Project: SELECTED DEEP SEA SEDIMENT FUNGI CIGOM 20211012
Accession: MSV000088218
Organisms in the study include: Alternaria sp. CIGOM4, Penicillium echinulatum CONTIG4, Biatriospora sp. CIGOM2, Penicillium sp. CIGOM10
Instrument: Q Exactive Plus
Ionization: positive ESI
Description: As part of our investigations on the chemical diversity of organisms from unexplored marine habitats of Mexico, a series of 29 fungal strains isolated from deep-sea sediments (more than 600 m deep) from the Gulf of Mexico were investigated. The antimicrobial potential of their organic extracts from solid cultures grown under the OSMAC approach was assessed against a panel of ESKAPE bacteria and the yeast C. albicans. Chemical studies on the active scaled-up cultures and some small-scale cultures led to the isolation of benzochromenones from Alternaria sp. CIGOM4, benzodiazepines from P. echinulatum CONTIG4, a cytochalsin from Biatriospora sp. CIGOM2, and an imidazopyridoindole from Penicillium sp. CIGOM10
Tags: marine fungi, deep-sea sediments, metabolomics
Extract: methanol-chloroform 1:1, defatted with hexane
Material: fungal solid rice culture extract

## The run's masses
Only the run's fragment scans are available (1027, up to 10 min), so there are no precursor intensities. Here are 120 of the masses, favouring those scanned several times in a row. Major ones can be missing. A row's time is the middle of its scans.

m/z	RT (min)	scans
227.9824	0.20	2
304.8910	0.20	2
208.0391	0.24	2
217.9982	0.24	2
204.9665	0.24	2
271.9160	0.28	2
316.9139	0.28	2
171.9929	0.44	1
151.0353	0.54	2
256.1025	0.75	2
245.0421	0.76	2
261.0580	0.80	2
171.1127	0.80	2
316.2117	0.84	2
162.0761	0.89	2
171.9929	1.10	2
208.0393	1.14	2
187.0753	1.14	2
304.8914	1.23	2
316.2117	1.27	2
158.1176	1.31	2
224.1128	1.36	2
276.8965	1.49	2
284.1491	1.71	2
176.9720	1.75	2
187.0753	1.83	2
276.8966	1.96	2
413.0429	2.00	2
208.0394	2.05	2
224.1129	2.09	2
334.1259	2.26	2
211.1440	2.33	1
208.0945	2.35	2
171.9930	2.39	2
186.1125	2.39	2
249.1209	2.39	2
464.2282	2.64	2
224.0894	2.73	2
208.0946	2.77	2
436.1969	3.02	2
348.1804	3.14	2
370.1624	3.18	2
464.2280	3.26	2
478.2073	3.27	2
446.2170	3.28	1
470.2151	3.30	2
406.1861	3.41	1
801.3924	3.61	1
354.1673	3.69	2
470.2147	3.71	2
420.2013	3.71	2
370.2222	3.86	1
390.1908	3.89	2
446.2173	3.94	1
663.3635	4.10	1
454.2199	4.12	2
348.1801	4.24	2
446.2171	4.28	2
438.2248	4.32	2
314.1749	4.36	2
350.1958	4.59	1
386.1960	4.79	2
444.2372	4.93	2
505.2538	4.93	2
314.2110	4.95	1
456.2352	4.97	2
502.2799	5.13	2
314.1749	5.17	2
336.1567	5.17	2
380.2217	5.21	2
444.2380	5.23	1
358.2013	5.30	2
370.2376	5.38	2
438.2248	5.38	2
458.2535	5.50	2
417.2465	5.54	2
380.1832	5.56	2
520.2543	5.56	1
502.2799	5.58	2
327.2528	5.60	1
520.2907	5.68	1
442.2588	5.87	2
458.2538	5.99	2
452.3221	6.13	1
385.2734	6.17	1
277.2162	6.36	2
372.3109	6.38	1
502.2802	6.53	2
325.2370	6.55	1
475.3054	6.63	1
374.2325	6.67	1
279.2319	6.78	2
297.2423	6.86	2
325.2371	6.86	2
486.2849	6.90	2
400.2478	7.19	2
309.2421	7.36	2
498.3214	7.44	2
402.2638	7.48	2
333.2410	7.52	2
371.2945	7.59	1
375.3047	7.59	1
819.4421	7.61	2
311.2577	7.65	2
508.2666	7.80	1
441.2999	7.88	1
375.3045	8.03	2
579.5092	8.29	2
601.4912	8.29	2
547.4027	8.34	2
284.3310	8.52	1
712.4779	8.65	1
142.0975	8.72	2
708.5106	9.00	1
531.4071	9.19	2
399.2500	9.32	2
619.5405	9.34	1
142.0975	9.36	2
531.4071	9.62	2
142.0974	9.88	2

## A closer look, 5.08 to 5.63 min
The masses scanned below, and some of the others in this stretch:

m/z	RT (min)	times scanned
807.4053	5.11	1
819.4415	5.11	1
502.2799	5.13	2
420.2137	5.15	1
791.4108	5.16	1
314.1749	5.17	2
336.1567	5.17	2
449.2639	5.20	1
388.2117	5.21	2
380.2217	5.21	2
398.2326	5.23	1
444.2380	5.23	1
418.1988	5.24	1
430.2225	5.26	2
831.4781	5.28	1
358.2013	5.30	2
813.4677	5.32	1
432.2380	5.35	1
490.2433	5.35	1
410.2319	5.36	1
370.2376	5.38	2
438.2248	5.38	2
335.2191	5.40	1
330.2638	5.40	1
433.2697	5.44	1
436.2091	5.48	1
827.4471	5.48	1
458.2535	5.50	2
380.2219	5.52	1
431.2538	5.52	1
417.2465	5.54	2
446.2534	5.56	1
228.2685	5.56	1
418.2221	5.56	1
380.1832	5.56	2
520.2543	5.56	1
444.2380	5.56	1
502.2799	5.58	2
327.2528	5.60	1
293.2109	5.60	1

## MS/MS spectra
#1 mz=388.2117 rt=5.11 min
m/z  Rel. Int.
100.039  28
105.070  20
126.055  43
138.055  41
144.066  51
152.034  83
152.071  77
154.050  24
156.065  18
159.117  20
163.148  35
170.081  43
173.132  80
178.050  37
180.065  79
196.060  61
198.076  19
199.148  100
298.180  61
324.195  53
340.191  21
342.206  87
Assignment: The ion is C22H30NO5+. Estimated probability 1.00.
Peak assignments:
- 100.039 C4H6NO2+
- 105.070 C8H9+
- 126.055 C6H8NO2+
- 138.055 C7H8NO2+
- 144.066 C6H10NO3+
- 152.034 C7H6NO3+
- 152.071 C8H10NO2+
- 154.050 C7H8NO3+
- 156.065 C7H10NO3+
- 163.148 C12H19+
- 170.081 C8H12NO3+
- 178.050 C9H8NO3+
- 180.065 C9H10NO3+
- 196.060 C9H10NO4+
- 198.076 C9H12NO4+
- 199.148 C15H19+
- 298.180 C19H24NO2+ (C3H6O3 lost)
- 324.195 C21H26NO2+ (CH2O2 + H2O lost)
- 340.191 C21H26NO3+ (CH4O2 lost)
- 342.206 C21H28NO3+ (CH2O2 lost)

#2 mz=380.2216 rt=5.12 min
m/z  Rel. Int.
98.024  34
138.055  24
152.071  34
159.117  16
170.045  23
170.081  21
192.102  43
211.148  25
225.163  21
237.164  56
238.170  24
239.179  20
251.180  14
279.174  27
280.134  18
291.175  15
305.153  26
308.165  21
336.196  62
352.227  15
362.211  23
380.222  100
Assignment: The ion is C24H30NO3+. Estimated probability 0.97.
Peak assignments:
- 98.024 C4H4NO2+
- 138.055 C7H8NO2+
- 152.071 C8H10NO2+
- 170.081 C8H12NO3+
- 192.102 C11H14NO2+
- 211.148 C16H19+
- 225.163 C17H21+
- 237.164 C18H21+
- 239.179 C18H23+
- 251.180 C19H23+
- 279.174 C20H23O+
- 280.134 C18H18NO2+
- 291.175 C21H23O+ (C3H7NO2 lost)
- 305.153 C21H21O2+ (C3H9NO lost)
- 308.165 C20H22NO2+ (C4H8O lost)
- 336.196 C22H26NO2+ (C2H4O lost)
- 352.227 C23H30NO2+ (CO lost)
- 362.211 C24H28NO2+ (H2O lost)
- 380.222 precursor

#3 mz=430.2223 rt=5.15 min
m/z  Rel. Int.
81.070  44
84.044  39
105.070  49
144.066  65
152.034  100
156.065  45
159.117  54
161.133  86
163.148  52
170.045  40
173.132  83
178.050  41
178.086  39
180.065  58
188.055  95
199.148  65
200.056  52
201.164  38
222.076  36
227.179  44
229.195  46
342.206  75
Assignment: C24H32NO6+; most likely C24H31NO6 as [M+H]+. No structure assigned. Estimated probability 0.95.
Peak assignments:
- 81.070 C6H9+
- 84.044 C4H6NO+
- 105.070 C8H9+
- 144.066 C6H10NO3+
- 152.034 C7H6NO3+
- 156.065 C7H10NO3+
- 163.148 C12H19+
- 170.045 C7H8NO4+
- 178.050 C9H8NO3+
- 178.086 C10H12NO2+
- 180.065 C9H10NO3+
- 188.055 C7H10NO5+
- 199.148 C15H19+
- 200.056 C8H10NO5+
- 201.164 C15H21+
- 222.076 C11H12NO4+
- 227.179 C17H23+
- 229.195 C17H25+
- 342.206 C21H28NO3+ (C3H4O3 lost)

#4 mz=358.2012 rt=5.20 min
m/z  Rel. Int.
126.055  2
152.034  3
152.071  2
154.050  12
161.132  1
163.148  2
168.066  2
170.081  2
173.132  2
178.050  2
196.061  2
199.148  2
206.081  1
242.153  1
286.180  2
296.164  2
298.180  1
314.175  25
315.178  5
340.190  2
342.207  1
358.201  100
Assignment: The ion is C21H28NO4+. Estimated probability 0.99.
Peak assignments:
- 126.055 C6H8NO2+
- 152.034 C7H6NO3+
- 152.071 C8H10NO2+
- 154.050 C7H8NO3+
- 163.148 C12H19+
- 168.066 C8H10NO3+
- 170.081 C8H12NO3+
- 178.050 C9H8NO3+
- 196.061 C9H10NO4+
- 199.148 C15H19+
- 206.081 C11H12NO3+
- 242.153 C16H20NO+
- 286.180 C18H24NO2+ (C3H4O2 lost)
- 296.164 C19H22NO2+ (C2H6O2 lost)
- 298.180 C19H24NO2+ (C2H4O2 lost)
- 314.175 C19H24NO3+ (C2H4O lost)
- 340.190 C21H26NO3+ (H2O lost)
- 358.201 precursor

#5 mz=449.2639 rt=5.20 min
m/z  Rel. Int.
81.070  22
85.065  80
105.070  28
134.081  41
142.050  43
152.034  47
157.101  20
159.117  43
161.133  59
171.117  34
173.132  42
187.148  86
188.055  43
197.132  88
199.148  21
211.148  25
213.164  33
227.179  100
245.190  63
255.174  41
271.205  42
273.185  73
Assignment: Ion formula probably C24H37N2O6+. Estimated probability 0.69.
Peak assignments:
- 81.070 C6H9+
- 85.065 C5H9O+
- 105.070 C8H9+
- 134.081 C5H12NO3+
- 142.050 C6H8NO3+
- 152.034 C7H6NO3+
- 157.101 C12H13+
- 171.117 C13H15+
- 187.148 C14H19+
- 188.055 C7H10NO5+
- 197.132 C15H17+
- 199.148 C15H19+
- 211.148 C16H19+
- 213.164 C16H21+
- 227.179 C17H23+
- 245.190 C17H25O+
- 255.174 C18H23O+
- 271.205 C19H27O+
- 273.185 C18H25O2+

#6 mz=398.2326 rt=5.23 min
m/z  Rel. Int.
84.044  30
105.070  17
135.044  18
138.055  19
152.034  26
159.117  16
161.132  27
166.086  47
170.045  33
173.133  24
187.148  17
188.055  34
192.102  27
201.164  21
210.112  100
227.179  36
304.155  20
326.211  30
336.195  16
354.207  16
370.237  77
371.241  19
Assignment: The ion is C24H32NO4+. Estimated probability 1.00.
Peak assignments:
- 84.044 C4H6NO+
- 105.070 C8H9+
- 135.044 C8H7O2+
- 138.055 C7H8NO2+
- 152.034 C7H6NO3+
- 166.086 C9H12NO2+
- 170.045 C7H8NO4+
- 187.148 C14H19+
- 192.102 C11H14NO2+
- 201.164 C15H21+
- 210.112 C11H16NO3+
- 227.179 C17H23+
- 304.155 C17H22NO4+ (C7H10 lost)
- 326.211 C21H28NO2+ (C3H4O2 lost)
- 336.195 C22H26NO2+ (C2H6O2 lost)
- 354.207 C22H28NO3+ (C2H4O lost)
- 370.237 C23H32NO3+ (CO lost)

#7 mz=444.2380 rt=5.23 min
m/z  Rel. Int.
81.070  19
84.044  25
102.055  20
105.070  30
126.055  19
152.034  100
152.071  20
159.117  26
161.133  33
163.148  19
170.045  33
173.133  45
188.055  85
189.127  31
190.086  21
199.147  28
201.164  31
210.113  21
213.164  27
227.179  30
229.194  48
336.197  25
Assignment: C25H34NO6+; most likely C25H33NO6 as [M+H]+. No structure assigned. Estimated probability 0.96.
Peak assignments:
- 81.070 C6H9+
- 84.044 C4H6NO+
- 102.055 C4H8NO2+
- 105.070 C8H9+
- 126.055 C6H8NO2+
- 152.034 C7H6NO3+
- 152.071 C8H10NO2+
- 163.148 C12H19+
- 170.045 C7H8NO4+
- 188.055 C7H10NO5+
- 189.127 C13H17O+
- 190.086 C11H12NO2+
- 199.147 C15H19+
- 201.164 C15H21+
- 210.113 C11H16NO3+
- 213.164 C16H21+
- 227.179 C17H23+
- 229.194 C17H25+
- 336.197 C22H26NO2+

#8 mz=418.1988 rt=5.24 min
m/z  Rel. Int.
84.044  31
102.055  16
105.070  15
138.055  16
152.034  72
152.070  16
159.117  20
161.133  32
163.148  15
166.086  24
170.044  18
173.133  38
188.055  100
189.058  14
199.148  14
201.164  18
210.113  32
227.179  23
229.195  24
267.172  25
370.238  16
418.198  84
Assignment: Candidate ion formulas, none certain: C19H33NO7P+ 0.65. If C19H33NO7P+: fragment formulas: 267.172 C12H28O4P+, 229.195 C17H25+, 227.179 C17H23+, 210.113 C11H16NO3+, 201.164 C15H21+, 199.148 C15H19+, 170.044 C7H8NO4+, 166.086 C9H12NO2+, 163.148 C12H19+, 152.070 C8H10NO2+, 152.034 C7H6NO3+, 138.055 C7H8NO2+, 105.070 C8H9+, 102.055 C4H8NO2+, 84.044 C4H6NO+.

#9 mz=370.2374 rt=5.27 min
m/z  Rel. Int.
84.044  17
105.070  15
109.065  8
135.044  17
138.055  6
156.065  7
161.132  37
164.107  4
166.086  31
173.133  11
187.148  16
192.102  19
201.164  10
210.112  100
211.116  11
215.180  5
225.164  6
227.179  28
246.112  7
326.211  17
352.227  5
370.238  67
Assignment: The ion is C23H32NO3+. Estimated probability 0.93.
Peak assignments:
- 84.044 C4H6NO+
- 105.070 C8H9+
- 109.065 C7H9O+
- 135.044 C8H7O2+
- 138.055 C7H8NO2+
- 156.065 C7H10NO3+
- 164.107 C10H14NO+
- 166.086 C9H12NO2+
- 187.148 C14H19+
- 192.102 C11H14NO2+
- 201.164 C15H21+
- 210.112 C11H16NO3+
- 215.180 C16H23+
- 225.164 C17H21+
- 227.179 C17H23+
- 246.112 C14H16NO3+
- 326.211 C21H28NO2+ (C2H4O lost)
- 352.227 C23H30NO2+ (H2O lost)
- 370.238 precursor

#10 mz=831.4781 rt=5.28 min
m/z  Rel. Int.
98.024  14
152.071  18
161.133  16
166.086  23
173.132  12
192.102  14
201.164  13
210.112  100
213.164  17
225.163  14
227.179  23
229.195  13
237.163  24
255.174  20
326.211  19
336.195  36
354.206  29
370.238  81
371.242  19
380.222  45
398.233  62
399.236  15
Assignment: Ion formula probably C48H67N2O10+. Estimated probability 0.60.
Peak assignments:
- 98.024 C4H4NO2+
- 152.071 C8H10NO2+
- 166.086 C9H12NO2+
- 192.102 C11H14NO2+
- 201.164 C15H21+
- 210.112 C11H16NO3+
- 213.164 C16H21+
- 225.163 C17H21+
- 227.179 C17H23+
- 229.195 C17H25+
- 237.163 C18H21+
- 255.174 C18H23O+
- 326.211 C21H28NO2+
- 336.195 C22H26NO2+
- 354.206 C22H28NO3+
- 370.238 C23H32NO3+
- 380.222 C24H30NO3+
- 398.233 C24H32NO4+

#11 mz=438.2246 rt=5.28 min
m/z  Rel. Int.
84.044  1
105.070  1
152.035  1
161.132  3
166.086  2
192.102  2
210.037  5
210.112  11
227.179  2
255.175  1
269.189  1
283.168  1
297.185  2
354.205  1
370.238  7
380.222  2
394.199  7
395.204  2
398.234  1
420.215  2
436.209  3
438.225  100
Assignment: Ion formula probably C24H33NNaO5+. Estimated probability 0.51.
Peak assignments:
- 84.044 C4H6NO+
- 105.070 C8H9+
- 152.035 C7H6NO3+
- 166.086 C9H12NO2+
- 192.102 C11H14NO2+
- 210.037 C7H9NNaO5+
- 210.112 C11H16NO3+
- 227.179 C17H23+
- 255.175 C18H23O+
- 269.189 C19H25O+
- 297.185 C20H25O2+
- 354.205 C20H29NNaO3+ (C4H4O2 lost)
- 370.238 C23H32NO3+ (CHNaO2 lost)
- 380.222 C24H30NO3+
- 394.199 C22H29NNaO4+ (C2H4O lost)
- 398.234 C24H32NO4+ (HNaO lost)
- 420.215 C24H31NNaO4+ (H2O lost)
- 438.225 precursor

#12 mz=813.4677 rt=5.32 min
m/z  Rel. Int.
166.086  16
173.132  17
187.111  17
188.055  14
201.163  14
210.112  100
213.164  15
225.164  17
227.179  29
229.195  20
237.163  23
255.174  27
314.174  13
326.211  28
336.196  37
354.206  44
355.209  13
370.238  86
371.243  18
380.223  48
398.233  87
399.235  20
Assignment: Unassigned.

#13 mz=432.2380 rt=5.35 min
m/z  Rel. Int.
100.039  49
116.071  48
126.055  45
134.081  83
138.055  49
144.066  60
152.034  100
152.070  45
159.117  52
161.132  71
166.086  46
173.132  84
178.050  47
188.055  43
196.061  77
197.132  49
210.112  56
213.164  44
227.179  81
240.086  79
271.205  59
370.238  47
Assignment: Ion formula probably C24H34NO6+. Estimated probability 0.86.
Peak assignments:
- 100.039 C4H6NO2+
- 116.071 C5H10NO2+
- 126.055 C6H8NO2+
- 134.081 C5H12NO3+
- 138.055 C7H8NO2+
- 144.066 C6H10NO3+
- 152.034 C7H6NO3+
- 152.070 C8H10NO2+
- 166.086 C9H12NO2+
- 178.050 C9H8NO3+
- 188.055 C7H10NO5+
- 196.061 C9H10NO4+
- 197.132 C15H17+
- 210.112 C11H16NO3+
- 213.164 C16H21+
- 227.179 C17H23+
- 240.086 C11H14NO5+
- 271.205 C19H27O+
- 370.238 C23H32NO3+ (CH2O3 lost)

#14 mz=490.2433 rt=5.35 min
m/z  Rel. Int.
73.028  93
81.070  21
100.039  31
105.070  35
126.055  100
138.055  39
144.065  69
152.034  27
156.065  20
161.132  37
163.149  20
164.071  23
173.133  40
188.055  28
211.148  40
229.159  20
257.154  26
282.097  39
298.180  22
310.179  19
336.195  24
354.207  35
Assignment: The ion is C26H36NO8+. Estimated probability 0.94.
Peak assignments:
- 73.028 C3H5O2+
- 81.070 C6H9+
- 100.039 C4H6NO2+
- 105.070 C8H9+
- 126.055 C6H8NO2+
- 138.055 C7H8NO2+
- 144.065 C6H10NO3+
- 152.034 C7H6NO3+
- 156.065 C7H10NO3+
- 163.149 C12H19+
- 164.071 C9H10NO2+
- 188.055 C7H10NO5+
- 211.148 C16H19+
- 229.159 C16H21O+
- 257.154 C17H21O2+
- 282.097 C13H16NO6+
- 298.180 C19H24NO2+
- 310.179 C20H24NO2+
- 336.195 C22H26NO2+
- 354.207 C22H28NO3+

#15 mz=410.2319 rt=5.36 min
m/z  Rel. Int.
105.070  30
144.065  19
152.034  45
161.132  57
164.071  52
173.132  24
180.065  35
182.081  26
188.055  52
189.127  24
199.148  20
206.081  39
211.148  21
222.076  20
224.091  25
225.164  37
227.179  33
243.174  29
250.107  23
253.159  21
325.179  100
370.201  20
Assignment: Candidate ion formulas, none certain: C25H32NO4+ 0.86. If C25H32NO4+: assigned product ions: 370.201 C22H28NO4+, 325.179 C21H25O3+, 253.159 C18H21O+, 250.107 C13H16NO4+, 243.174 C17H23O+, 227.179 C17H23+, 225.164 C17H21+, 224.091 C11H14NO4+, 222.076 C11H12NO4+, 211.148 C16H19+, 206.081 C11H12NO3+, 199.148 C15H19+, 189.127 C13H17O+, 182.081 C9H12NO3+, 180.065 C9H10NO3+, 164.071 C9H10NO2+, 152.034 C7H6NO3+, 144.065 C6H10NO3+, 105.070 C8H9+.

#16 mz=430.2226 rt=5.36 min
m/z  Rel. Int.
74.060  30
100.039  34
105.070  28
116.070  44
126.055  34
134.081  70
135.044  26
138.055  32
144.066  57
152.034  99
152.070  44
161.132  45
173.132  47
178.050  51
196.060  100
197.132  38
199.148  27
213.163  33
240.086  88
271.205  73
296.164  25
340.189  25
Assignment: Ion formula probably C24H32NO6+. Estimated probability 0.62.
Peak assignments:
- 74.060 C3H8NO+
- 100.039 C4H6NO2+
- 105.070 C8H9+
- 116.070 C5H10NO2+
- 126.055 C6H8NO2+
- 134.081 C5H12NO3+
- 135.044 C8H7O2+
- 138.055 C7H8NO2+
- 144.066 C6H10NO3+
- 152.034 C7H6NO3+
- 152.070 C8H10NO2+
- 178.050 C9H8NO3+
- 196.060 C9H10NO4+
- 197.132 C15H17+
- 199.148 C15H19+
- 213.163 C16H21+
- 240.086 C11H14NO5+
- 271.205 C19H27O+
- 296.164 C19H22NO2+
- 340.189 C18H28O6+•

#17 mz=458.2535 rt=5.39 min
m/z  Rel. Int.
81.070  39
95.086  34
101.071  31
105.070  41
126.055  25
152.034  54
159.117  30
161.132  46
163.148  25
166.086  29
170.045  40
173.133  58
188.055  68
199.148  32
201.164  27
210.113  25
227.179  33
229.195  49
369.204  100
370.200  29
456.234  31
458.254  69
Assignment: By mass alone: 163.148 C12H19+, 126.055 C6H8NO2+, 105.070 C8H9+, 101.071 C4H9N2O+, 95.086 C7H11+, 81.070 C6H9+.

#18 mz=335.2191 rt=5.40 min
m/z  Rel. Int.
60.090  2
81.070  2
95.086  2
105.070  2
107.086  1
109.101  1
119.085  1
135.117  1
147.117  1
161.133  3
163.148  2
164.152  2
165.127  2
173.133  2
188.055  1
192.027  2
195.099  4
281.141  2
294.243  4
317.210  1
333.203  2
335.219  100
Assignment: Ion formula probably C18H32NaO4+. Estimated probability 0.69.
Peak assignments:
- 81.070 C6H9+
- 95.086 C7H11+
- 105.070 C8H9+
- 107.086 C8H11+
- 109.101 C8H13+
- 119.085 C9H11+
- 135.117 C10H15+
- 147.117 C11H15+
- 163.148 C12H19+
- 165.127 C11H17O+
- 195.099 C9H16NaO3+
- 317.210 C18H30NaO3+ (H2O lost)
- 335.219 precursor

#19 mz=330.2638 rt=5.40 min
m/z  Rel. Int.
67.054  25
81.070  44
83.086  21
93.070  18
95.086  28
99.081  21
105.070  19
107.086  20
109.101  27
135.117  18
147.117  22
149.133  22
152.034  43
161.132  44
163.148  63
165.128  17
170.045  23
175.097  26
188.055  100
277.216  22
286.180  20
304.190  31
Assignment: C18H36NO4+; most likely C18H32O4 as [M+NH4]+. No structure assigned. Estimated probability 0.93.
Peak assignments:
- 67.054 C5H7+
- 81.070 C6H9+
- 83.086 C6H11+
- 93.070 C7H9+
- 95.086 C7H11+
- 99.081 C6H11O+
- 105.070 C8H9+
- 107.086 C8H11+
- 109.101 C8H13+
- 135.117 C10H15+
- 147.117 C11H15+
- 149.133 C11H17+
- 163.148 C12H19+
- 165.128 C11H17O+
- 175.097 C8H15O4+
- 277.216 C18H29O2+ (2 H2O + NH3 lost)

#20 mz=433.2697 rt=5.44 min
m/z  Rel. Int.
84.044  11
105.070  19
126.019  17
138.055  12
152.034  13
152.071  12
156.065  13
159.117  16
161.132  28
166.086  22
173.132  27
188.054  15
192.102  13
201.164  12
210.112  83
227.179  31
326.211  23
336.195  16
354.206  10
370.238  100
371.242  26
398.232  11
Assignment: C24H37N2O5+; most likely C24H33NO5 as [M+NH4]+. No structure assigned. Estimated probability 0.99.
Peak assignments:
- 84.044 C4H6NO+
- 105.070 C8H9+
- 126.019 C5H4NO3+
- 138.055 C7H8NO2+
- 152.034 C7H6NO3+
- 152.071 C8H10NO2+
- 156.065 C7H10NO3+
- 166.086 C9H12NO2+
- 192.102 C11H14NO2+
- 201.164 C15H21+
- 210.112 C11H16NO3+
- 227.179 C17H23+
- 326.211 C21H28NO2+
- 336.195 C22H26NO2+
- 354.206 C22H28NO3+
- 370.238 C23H32NO3+ (CH5NO2 lost)
- 398.232 C24H32NO4+ (H2O + NH3 lost)

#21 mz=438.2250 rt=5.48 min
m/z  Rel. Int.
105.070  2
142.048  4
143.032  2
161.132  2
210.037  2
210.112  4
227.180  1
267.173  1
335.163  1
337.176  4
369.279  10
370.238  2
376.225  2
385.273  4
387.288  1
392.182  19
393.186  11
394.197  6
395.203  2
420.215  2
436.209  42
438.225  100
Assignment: Appears at about the same time as scan 20, and the two masses fit one molecule, C24H33NO5, as [M+NH4]+ there and [M+Na]+ here. The ion is then C24H33NNaO5+.

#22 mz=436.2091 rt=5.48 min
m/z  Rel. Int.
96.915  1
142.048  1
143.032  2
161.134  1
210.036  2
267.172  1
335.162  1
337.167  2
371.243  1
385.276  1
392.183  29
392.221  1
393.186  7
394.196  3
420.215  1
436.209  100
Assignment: C24H31NNaO5+; most likely C24H31NO5 as [M+Na]+. No structure assigned. Estimated probability 0.84.
Peak assignments:
- 143.032 C4H8NaO4+
- 392.183 C22H27NNaO4+ (C2H4O lost)
- 436.209 precursor

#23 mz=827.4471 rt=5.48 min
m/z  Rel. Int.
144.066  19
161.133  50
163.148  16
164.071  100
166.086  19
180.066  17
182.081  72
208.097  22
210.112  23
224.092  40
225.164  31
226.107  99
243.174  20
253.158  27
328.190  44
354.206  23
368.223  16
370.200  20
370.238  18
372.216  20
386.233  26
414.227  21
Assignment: Comes out with scan 22, and together they fit one molecule, C24H31NO5, as [M+Na]+ there and [2M+H]+ here. That would make the ion C48H63N2O10+.
Peak assignments:
- 144.066 C6H10NO3+
- 163.148 C12H19+
- 164.071 C9H10NO2+
- 166.086 C9H12NO2+
- 180.066 C9H10NO3+
- 182.081 C9H12NO3+
- 208.097 C11H14NO3+
- 210.112 C11H16NO3+
- 224.092 C11H14NO4+
- 225.164 C17H21+
- 226.107 C11H16NO4+
- 243.174 C17H23O+
- 253.158 C18H21O+
- 328.190 C20H26NO3+
- 354.206 C22H28NO3+
- 368.223 C23H30NO3+
- 370.200 C19H30O7+•
- 370.238 C23H32NO3+
- 372.216 C22H30NO4+
- 386.233 C23H32NO4+
- 414.227 C24H32NO5+

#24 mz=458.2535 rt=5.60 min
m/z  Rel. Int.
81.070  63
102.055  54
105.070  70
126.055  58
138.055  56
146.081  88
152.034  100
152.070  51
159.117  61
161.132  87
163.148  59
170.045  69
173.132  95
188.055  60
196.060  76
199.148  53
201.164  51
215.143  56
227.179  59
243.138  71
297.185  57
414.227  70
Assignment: Ion formula probably C26H36NO6+. Estimated probability 0.84.
Peak assignments:
- 81.070 C6H9+
- 102.055 C4H8NO2+
- 105.070 C8H9+
- 126.055 C6H8NO2+
- 138.055 C7H8NO2+
- 146.081 C6H12NO3+
- 152.034 C7H6NO3+
- 152.070 C8H10NO2+
- 163.148 C12H19+
- 170.045 C7H8NO4+
- 188.055 C7H10NO5+
- 196.060 C9H10NO4+
- 199.148 C15H19+
- 201.164 C15H21+
- 215.143 C15H19O+
- 227.179 C17H23+
- 243.138 C16H19O2+
- 297.185 C20H25O2+
- 414.227 C24H32NO5+ (C2H4O lost)

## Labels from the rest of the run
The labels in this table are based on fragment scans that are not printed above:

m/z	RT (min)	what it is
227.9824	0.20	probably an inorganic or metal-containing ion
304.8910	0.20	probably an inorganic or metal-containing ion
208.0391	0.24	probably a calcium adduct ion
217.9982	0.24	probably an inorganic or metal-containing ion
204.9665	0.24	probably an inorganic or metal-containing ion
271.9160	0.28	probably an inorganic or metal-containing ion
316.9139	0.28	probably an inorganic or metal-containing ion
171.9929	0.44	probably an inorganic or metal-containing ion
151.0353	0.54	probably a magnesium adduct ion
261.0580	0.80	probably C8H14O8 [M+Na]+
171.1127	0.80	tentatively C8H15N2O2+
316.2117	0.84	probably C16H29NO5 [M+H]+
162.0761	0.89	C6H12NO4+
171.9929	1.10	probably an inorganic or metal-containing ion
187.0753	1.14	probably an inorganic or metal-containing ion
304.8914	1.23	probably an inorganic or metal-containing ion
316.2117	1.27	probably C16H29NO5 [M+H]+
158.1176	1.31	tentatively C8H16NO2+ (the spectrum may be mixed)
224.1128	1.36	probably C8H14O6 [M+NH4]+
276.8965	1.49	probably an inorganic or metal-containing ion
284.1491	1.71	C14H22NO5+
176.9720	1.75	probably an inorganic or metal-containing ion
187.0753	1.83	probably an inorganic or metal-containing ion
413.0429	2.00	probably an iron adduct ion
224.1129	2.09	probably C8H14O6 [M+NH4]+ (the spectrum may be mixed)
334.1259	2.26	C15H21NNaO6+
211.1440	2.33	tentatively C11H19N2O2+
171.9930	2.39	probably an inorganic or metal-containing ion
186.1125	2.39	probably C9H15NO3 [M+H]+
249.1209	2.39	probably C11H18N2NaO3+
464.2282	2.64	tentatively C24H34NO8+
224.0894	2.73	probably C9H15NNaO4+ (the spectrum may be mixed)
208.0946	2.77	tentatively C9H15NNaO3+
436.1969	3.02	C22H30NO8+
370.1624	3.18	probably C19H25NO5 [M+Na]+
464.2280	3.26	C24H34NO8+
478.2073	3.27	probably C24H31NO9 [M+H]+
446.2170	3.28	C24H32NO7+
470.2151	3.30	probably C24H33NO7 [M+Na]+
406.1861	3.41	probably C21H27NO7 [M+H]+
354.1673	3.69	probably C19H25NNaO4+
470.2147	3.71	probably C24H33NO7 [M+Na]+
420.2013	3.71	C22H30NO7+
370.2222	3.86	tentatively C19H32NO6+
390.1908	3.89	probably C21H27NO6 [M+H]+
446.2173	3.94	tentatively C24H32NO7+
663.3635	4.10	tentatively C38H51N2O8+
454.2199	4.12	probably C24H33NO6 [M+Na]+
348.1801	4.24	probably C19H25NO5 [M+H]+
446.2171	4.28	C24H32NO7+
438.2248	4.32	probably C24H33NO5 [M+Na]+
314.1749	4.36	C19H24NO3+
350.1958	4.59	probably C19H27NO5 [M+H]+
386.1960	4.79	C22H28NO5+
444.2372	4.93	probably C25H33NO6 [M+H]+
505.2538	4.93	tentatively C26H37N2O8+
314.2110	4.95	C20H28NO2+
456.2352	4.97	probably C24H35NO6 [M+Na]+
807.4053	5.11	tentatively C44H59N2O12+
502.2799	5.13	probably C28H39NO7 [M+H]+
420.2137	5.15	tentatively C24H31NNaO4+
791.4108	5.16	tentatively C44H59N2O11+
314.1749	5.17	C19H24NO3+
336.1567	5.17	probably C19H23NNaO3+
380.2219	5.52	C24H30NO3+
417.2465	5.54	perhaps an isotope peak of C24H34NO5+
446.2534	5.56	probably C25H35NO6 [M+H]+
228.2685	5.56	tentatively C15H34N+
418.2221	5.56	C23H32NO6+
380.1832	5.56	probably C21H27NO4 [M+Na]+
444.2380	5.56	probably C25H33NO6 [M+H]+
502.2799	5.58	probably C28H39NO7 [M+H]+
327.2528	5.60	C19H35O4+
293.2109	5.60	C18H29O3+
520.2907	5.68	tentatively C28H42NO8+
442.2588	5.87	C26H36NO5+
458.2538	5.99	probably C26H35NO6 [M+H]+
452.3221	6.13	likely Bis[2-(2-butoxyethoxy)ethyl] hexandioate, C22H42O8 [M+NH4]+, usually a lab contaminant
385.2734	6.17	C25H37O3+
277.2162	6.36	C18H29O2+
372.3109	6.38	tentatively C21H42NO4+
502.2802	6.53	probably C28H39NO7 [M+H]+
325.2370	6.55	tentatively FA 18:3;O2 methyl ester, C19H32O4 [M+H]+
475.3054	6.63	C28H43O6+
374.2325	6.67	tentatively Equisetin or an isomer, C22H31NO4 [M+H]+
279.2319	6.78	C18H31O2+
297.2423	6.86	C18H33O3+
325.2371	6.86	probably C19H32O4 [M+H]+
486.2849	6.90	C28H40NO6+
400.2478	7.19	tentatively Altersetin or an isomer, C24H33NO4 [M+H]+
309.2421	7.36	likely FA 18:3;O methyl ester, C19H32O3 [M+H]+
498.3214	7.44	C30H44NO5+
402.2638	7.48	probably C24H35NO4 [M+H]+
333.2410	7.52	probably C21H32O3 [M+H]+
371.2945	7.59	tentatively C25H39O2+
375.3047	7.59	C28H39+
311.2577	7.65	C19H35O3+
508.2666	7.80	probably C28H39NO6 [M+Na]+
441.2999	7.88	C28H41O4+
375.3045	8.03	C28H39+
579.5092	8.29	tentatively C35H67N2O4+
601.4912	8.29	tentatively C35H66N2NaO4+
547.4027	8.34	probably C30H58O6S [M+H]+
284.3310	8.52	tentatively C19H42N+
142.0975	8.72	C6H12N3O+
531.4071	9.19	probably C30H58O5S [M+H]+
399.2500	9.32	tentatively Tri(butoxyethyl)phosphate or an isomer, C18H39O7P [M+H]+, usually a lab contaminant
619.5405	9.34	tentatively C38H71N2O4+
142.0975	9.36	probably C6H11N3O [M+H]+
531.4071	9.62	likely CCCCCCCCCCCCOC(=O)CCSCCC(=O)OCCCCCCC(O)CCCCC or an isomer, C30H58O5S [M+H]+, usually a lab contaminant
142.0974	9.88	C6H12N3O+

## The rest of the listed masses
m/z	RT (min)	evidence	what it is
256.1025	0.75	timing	probably [M+NH4]+ of the molecule that gives 261.0580 (C8H14O8)
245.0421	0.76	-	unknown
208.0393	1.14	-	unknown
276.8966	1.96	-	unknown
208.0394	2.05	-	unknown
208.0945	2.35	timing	probably [M+Na]+ of the molecule that gives 186.1125 (C9H15NO3)
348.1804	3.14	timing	probably [M+H]+ of the molecule that gives 370.1624 (C19H25NO5)
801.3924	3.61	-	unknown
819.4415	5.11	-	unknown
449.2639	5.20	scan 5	tentatively C24H37N2O6+
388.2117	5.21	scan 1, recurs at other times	C22H30NO5+ (perhaps background, or a peak's tail)
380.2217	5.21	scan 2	C24H30NO3+
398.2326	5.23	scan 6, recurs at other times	C24H32NO4+ (perhaps background, or a peak's tail)
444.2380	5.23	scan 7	probably C25H33NO6 [M+H]+
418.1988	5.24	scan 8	unknown
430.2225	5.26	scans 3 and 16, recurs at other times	probably C24H31NO6 [M+H]+ (perhaps background, or a peak's tail)
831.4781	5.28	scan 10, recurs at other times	tentatively C48H67N2O10+ (perhaps background, or a peak's tail)
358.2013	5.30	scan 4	C21H28NO4+
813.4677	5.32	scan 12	unknown
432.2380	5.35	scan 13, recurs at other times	tentatively C24H34NO6+ (perhaps background, or a peak's tail)
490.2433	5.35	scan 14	C26H36NO8+
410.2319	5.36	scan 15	unknown
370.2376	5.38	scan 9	C23H32NO3+
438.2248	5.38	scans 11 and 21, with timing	probably [M+Na]+ of the molecule that gives 433.2697 (C24H33NO5)
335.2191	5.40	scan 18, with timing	probably [M+Na]+ of the molecule that gives 330.2638 (C18H32O4)
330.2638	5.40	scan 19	probably C18H32O4 [M+NH4]+
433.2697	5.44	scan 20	probably C24H33NO5 [M+NH4]+
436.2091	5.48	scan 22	probably C24H31NO5 [M+Na]+
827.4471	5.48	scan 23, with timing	probably [2M+H]+ of the molecule that gives 436.2091 (C24H31NO5)
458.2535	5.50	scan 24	tentatively C26H36NO6+
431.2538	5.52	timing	probably [M+NH4]+ of the molecule that gives 436.2091 (C24H31NO5)
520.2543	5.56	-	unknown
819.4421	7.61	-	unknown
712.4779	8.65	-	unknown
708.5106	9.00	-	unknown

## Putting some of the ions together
- At 0.80 min, 2 masses probably come from one molecule, C8H14O8: 261.0580 [M+Na]+ and 256.1025 [M+NH4]+.
- At 2.39 min, 2 masses probably come from one molecule, C9H15NO3: 186.1125 [M+H]+ and 208.0945 [M+Na]+.
- At 3.18 min, 2 masses probably come from one molecule, C19H25NO5: 370.1624 [M+Na]+ and 348.1804 [M+H]+.
- At 5.40 min, 2 masses probably come from one molecule, C18H32O4: 330.2638 [M+NH4]+ and 335.2191 [M+Na]+.
- At 5.44 min, 2 masses probably come from one molecule, C24H33NO5: 433.2697 [M+NH4]+ and 438.2248 [M+Na]+.
- At 5.48 min, 3 masses probably come from one molecule, C24H31NO5: 436.2091 [M+Na]+, 431.2538 [M+NH4]+ and 827.4471 [2M+H]+.